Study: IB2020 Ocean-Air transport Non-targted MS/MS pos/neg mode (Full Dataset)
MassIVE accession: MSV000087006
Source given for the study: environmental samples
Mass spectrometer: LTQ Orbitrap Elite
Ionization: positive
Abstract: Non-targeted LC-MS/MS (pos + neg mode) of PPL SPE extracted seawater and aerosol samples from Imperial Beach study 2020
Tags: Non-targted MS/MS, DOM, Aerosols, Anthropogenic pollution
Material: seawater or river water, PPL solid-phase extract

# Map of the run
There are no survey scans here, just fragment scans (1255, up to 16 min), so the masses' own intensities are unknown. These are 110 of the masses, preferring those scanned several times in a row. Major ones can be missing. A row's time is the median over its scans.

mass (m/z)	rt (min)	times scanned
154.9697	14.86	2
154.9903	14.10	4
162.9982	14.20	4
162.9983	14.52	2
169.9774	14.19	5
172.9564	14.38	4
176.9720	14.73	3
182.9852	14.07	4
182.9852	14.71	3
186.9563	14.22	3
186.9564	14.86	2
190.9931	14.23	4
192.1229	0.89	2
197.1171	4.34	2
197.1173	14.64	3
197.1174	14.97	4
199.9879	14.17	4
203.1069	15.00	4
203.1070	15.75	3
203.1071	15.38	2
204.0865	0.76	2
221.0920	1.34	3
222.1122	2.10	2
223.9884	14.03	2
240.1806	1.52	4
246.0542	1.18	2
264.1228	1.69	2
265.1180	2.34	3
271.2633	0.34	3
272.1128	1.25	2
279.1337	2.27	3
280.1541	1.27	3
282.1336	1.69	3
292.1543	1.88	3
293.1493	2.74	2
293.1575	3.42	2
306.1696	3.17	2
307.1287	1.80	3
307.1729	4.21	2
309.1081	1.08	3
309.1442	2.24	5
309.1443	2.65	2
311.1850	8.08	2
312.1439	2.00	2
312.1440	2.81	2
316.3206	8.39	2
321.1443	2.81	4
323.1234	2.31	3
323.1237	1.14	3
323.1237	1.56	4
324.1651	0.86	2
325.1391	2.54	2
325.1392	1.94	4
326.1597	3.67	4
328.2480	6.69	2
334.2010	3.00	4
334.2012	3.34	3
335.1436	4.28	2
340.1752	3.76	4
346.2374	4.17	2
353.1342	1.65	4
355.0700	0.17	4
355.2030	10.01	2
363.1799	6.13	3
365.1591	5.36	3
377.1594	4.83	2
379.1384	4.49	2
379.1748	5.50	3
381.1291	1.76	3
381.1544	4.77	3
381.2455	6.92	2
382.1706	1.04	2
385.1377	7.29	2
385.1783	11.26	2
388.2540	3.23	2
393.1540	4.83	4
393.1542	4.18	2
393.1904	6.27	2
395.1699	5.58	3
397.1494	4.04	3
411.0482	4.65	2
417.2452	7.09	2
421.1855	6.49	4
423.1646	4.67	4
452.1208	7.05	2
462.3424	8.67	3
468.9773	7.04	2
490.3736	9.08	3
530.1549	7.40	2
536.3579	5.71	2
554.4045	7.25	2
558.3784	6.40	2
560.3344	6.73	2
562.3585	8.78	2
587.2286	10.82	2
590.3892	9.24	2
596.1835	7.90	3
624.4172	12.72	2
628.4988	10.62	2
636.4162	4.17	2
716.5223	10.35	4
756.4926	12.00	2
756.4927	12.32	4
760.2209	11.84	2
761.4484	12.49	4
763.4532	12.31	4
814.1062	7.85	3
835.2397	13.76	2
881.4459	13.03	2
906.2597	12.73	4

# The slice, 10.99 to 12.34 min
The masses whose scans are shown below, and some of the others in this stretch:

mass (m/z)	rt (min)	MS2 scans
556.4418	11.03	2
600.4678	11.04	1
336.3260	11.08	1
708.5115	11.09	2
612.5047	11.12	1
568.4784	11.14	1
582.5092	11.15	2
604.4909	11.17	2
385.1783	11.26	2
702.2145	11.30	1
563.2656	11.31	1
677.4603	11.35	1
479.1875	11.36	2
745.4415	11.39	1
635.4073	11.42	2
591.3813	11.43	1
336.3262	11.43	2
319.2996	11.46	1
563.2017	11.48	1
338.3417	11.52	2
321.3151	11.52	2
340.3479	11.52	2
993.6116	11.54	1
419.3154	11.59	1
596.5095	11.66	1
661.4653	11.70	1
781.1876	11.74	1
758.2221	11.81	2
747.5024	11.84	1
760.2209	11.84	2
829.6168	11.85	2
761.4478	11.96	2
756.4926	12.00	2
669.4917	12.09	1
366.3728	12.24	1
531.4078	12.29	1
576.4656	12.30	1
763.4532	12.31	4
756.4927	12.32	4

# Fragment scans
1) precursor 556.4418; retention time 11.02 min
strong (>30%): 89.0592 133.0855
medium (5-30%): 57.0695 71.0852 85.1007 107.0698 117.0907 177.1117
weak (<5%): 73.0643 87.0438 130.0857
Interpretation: [M+NH4]+ of C28H58O9; a weak lead is Octaethylene glycol monododecyl ether, CCCCCCCCCCCCOCCOCCOCCOCCOCCOCCOCCOCCO or something close to it. Likely class: Organooxygen compounds.
Assigned peaks:
m/z 177.1117 C8H17O4+
m/z 133.0855 C6H13O3+
m/z 117.0907 C6H13O2+
m/z 107.0698 C4H11O3+
m/z 89.0592 C4H9O2+
m/z 87.0438 C4H7O2+
m/z 85.1007 C6H13+
m/z 73.0643 C4H9O+
m/z 71.0852 C5H11+
m/z 57.0695 C4H9+

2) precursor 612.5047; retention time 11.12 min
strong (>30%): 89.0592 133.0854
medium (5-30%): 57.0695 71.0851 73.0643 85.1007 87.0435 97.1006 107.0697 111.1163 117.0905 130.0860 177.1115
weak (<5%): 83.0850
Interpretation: [M+NH4]+ of C32H66O9; a weak lead is CCCCCCCCCCCCCCCCOCCOCCOCCOCCOCCOCCOCCOCCO or something close to it. Likely class: Organooxygen compounds.
Assigned peaks:
m/z 117.0905 C6H13O2+
m/z 111.1163 C8H15+
m/z 107.0697 C4H11O3+
m/z 97.1006 C7H13+
m/z 87.0435 C4H7O2+
m/z 85.1007 C6H13+
m/z 83.0850 C6H11+
m/z 73.0643 C4H9O+
m/z 71.0851 C5H11+
m/z 57.0695 C4H9+

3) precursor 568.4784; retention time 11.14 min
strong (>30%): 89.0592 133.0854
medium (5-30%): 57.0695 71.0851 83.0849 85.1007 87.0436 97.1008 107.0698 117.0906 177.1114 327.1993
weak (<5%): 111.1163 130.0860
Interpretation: [M+NH4]+ of C30H62O8; a weak lead is CCCCCCCCCCCCCCCCOCCOCCOCCOCCOCCOCCOCCO or something close to it. Likely class: Organooxygen compounds.
Assigned peaks:
m/z 327.1993 C14H31O8+
m/z 117.0906 C6H13O2+
m/z 111.1163 C8H15+
m/z 107.0698 C4H11O3+
m/z 97.1008 C7H13+
m/z 87.0436 C4H7O2+
m/z 85.1007 C6H13+
m/z 83.0849 C6H11+
m/z 71.0851 C5H11+
m/z 57.0695 C4H9+

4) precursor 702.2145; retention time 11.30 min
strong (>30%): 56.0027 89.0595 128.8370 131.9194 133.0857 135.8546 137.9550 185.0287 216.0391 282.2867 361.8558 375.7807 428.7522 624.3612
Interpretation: Reads as siloxane background ion. A better scan would help confirm this.

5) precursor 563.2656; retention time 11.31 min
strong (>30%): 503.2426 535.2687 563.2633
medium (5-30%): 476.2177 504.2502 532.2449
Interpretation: Best ion formula, uncertain: C34H35N4O4+. Likely class: Tetrapyrroles and derivatives.
Assigned peaks:
m/z 563.2633 precursor
m/z 535.2687 C33H35N4O3+ (loss of CO)
m/z 503.2426 C32H31N4O2+ (loss of C2H4O2)
Structure candidates for C34H34N4O4 [M+H]+, most likely first:
C=CC1=C(C)c2cc3[nH]c(cc4nc(cc5[nH]c(cc1n2)c(C)c5CCC(=O)O)C(CCOC=O)=C4C)c(C)c3C=C: 0.20
not listed: 0.80

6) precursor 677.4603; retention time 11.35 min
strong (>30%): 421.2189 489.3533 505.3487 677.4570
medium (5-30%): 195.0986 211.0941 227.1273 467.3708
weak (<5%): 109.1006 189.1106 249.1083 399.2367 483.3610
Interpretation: Best ion formula, uncertain: C37H66NaO9+.
Assigned peaks:
m/z 677.4570 precursor
m/z 505.3487 C28H50NaO6+
m/z 489.3533 C28H50NaO5+
m/z 467.3708 C28H51O5+
m/z 421.2189 C21H34NaO7+
m/z 399.2367 C21H35O7+
m/z 249.1083 C12H18NaO4+
m/z 227.1273 C12H19O4+
m/z 211.0941 C9H16NaO4+
m/z 195.0986 C9H16NaO3+
m/z 189.1106 C9H17O4+
m/z 109.1006 C8H13+

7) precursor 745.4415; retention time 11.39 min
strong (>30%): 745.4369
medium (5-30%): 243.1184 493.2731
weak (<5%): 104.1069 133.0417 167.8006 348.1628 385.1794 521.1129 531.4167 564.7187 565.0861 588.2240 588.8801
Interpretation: Small ions: 104.1069 C5H14NO+. Candidate ion formulas, none certain: C44H61N2O8+ 0.15.

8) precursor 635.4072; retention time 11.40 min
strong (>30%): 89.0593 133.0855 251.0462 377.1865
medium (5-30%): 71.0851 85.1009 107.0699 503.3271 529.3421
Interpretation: Small ions: 133.0855 C6H13O3+, 107.0699 C4H11O3+, 89.0593 C4H9O2+, 85.1009 C6H13+, 71.0851 C5H11+.

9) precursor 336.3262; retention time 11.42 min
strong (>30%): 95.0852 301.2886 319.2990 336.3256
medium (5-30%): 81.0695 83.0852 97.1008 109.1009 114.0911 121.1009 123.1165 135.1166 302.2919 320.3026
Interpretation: A weak lead: FA 22:2 amide, C22H41NO, [M+H]+.
Assigned peaks:
m/z 336.3256 precursor
m/z 319.2990 C22H39O+ (loss of NH3)
m/z 301.2886 C22H37+ (loss of H2O + NH3)
m/z 135.1166 C10H15+
m/z 123.1165 C9H15+
m/z 121.1009 C9H13+
m/z 114.0911 C6H12NO+
m/z 109.1009 C8H13+
m/z 97.1008 C7H13+
m/z 95.0852 C7H11+
m/z 83.0852 C6H11+
m/z 81.0695 C6H9+

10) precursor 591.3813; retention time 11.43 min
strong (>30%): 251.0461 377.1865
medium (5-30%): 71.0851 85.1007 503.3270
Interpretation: Small ions: 85.1007 C6H13+, 71.0851 C5H11+. Candidate ion formulas, none certain: C34H56O6P+ 0.36.

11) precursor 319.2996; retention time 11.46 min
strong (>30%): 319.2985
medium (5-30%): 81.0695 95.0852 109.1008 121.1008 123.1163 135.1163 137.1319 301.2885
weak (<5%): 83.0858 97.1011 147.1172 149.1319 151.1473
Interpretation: Appears at about the same time as scan 9, and together they fit one molecule, C22H41NO, as [M+H]+ there and [M+H-NH3]+ here. The ion is then C22H39O+.
Assigned peaks:
m/z 319.2985 precursor
m/z 301.2885 C22H37+ (loss of H2O)
m/z 151.1473 C11H19+
m/z 149.1319 C11H17+
m/z 147.1172 C11H15+
m/z 137.1319 C10H17+
m/z 135.1163 C10H15+
m/z 123.1163 C9H15+
m/z 121.1008 C9H13+
m/z 109.1008 C8H13+
m/z 97.1011 C7H13+
m/z 95.0852 C7H11+
m/z 83.0858 C6H11+
m/z 81.0695 C6H9+

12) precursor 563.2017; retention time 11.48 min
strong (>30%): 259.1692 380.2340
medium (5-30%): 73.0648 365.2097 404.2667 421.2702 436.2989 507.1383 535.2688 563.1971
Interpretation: Losses from the precursor: C4H8 to 507.1383. Small ions: 73.0648 C4H9O+.

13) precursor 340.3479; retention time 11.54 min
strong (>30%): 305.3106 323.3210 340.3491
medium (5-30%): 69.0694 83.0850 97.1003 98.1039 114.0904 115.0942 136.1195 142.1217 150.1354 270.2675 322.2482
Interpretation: Best ion formula, uncertain: C22H44NO+. The selected precursor is its M+2 isotope peak.

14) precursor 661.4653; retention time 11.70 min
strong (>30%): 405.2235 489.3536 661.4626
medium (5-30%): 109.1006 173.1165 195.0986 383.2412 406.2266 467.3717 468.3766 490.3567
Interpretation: Best ion formula, uncertain: C37H66NaO8+.
Assigned peaks:
m/z 661.4626 precursor
m/z 489.3536 C28H50NaO5+
m/z 467.3717 C28H51O5+
m/z 405.2235 C21H34NaO6+
m/z 383.2412 C21H35O6+
m/z 195.0986 C9H16NaO3+
m/z 173.1165 C9H17O3+
m/z 109.1006 C8H13+

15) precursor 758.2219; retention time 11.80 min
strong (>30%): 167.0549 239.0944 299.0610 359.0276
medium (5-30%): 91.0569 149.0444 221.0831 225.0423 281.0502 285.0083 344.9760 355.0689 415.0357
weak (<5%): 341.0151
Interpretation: Reads as siloxane background ion.

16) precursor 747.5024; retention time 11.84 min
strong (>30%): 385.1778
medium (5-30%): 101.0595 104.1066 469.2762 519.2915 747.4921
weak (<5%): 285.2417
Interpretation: Small ions: 104.1066 C5H14NO+, 101.0595 C5H9O2+.

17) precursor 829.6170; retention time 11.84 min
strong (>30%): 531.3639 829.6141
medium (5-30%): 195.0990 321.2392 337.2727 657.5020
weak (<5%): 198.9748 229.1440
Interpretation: Best ion formula, uncertain: C48H86NaO9+.
Assigned peaks:
m/z 829.6141 precursor
m/z 657.5020 C39H70NaO6+
m/z 531.3639 C30H52NaO6+
m/z 337.2727 C21H37O3+
m/z 321.2392 C18H34NaO3+
m/z 195.0990 C9H16NaO3+

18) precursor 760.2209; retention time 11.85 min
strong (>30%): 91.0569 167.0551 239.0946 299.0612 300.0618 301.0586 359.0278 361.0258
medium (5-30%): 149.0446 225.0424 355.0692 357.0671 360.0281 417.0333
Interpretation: Reads as siloxane background ion.

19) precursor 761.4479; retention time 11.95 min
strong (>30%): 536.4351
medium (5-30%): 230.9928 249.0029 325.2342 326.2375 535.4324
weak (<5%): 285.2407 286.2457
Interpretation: A weak lead: SQDG 28:0, C37H70O12S, [M+Na]+.
Assigned peaks:
m/z 325.2342 C17H34NaO4+
m/z 285.2407 C17H33O3+
m/z 230.9928 C6H8NaO6S+

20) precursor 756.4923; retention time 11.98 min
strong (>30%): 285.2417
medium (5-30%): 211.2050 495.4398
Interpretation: Comes out with scan 19, and the two masses fit one molecule, C37H70O12S, as [M+Na]+ there and [M+NH4]+ here. Level 3: SQDG 14:0_14:0 | C37H70O12S | [M+NH4]+.
Assigned peaks:
m/z 495.4398 C31H59O4+
m/z 285.2417 C17H33O3+
m/z 211.2050 C14H27O+

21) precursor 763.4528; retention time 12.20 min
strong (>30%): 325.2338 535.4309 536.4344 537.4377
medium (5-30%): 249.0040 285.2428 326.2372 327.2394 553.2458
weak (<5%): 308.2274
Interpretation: Best ion formula, uncertain: C37H70NaO12S+. The selected precursor is its M+2 isotope peak.

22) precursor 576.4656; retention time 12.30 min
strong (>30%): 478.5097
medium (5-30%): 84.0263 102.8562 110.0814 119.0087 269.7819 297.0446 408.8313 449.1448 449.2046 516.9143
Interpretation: Best ion formula, uncertain: C32H66NO5S+. A better scan would help confirm this.

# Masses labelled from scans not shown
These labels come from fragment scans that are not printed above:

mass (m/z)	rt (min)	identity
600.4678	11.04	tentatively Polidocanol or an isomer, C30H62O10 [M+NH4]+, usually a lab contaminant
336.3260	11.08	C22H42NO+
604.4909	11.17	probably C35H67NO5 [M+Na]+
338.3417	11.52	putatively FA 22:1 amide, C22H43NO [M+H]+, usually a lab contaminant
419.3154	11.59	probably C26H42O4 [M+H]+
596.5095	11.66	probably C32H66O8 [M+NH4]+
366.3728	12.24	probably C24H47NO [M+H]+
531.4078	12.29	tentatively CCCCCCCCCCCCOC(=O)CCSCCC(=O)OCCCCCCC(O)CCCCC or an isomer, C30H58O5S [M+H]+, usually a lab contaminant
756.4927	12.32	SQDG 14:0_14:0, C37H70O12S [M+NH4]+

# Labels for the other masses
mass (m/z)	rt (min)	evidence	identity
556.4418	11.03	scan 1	tentatively Octaethylene glycol monododecyl ether or an isomer, C28H58O9 [M+NH4]+, usually a lab contaminant
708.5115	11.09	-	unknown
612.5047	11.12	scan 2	tentatively CCCCCCCCCCCCCCCCOCCOCCOCCOCCOCCOCCOCCOCCO or an isomer, C32H66O9 [M+NH4]+, usually a lab contaminant
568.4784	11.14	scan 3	tentatively CCCCCCCCCCCCCCCCOCCOCCOCCOCCOCCOCCOCCO or an isomer, C30H62O8 [M+NH4]+, usually a lab contaminant
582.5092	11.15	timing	probably [M+H]+ of the molecule that gives 604.4909 (C35H67NO5)
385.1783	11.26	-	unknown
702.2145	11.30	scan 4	probably a siloxane background ion
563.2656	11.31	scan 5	tentatively C34H35N4O4+
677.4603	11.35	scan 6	tentatively C37H66NaO9+
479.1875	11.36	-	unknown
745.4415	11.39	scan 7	unknown
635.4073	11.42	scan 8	unknown
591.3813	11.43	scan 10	unknown
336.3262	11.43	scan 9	tentatively FA 22:2 amide, C22H41NO [M+H]+, usually a lab contaminant
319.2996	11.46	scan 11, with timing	probably [M+H-NH3]+ of the molecule that gives 336.3262 (tentatively FA 22:2 amide), usually a lab contaminant
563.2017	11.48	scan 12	unknown
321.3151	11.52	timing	probably [M+H-NH3]+ of the molecule that gives 338.3417 (putatively FA 22:1 amide), usually a lab contaminant
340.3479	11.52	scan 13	perhaps an isotope peak of C22H44NO+
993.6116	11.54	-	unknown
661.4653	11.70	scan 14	tentatively C37H66NaO8+
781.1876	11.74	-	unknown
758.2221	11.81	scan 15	probably a siloxane background ion
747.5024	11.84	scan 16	unknown
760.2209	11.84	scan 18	probably a siloxane background ion
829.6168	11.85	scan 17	tentatively C48H86NaO9+
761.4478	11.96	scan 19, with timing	probably [M+Na]+ of the molecule that gives 756.4926 (SQDG 14:0_14:0)
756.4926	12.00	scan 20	SQDG 14:0_14:0, C37H70O12S [M+NH4]+
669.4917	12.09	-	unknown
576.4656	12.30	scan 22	tentatively C32H66NO5S+
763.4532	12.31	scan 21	perhaps an isotope peak of C37H70NaO12S+

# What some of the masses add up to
- At 11.17 min, 2 masses probably come from one molecule, C35H67NO5: 604.4909 [M+Na]+ and 582.5092 [M+H]+.
- At 11.43 min, 2 masses probably come from one molecule, tentatively FA 22:2 amide (C22H41NO), usually a lab contaminant: 336.3262 [M+H]+ and 319.2996 [M+H-NH3]+.
- At 11.52 min, 2 masses probably come from one molecule, putatively FA 22:1 amide (C22H43NO), usually a lab contaminant: 338.3417 [M+H]+ and 321.3151 [M+H-NH3]+.
- At 12.00 min, 2 masses probably come from one molecule, SQDG 14:0_14:0 (C37H70O12S): 756.4926 [M+NH4]+ and 761.4478 [M+Na]+.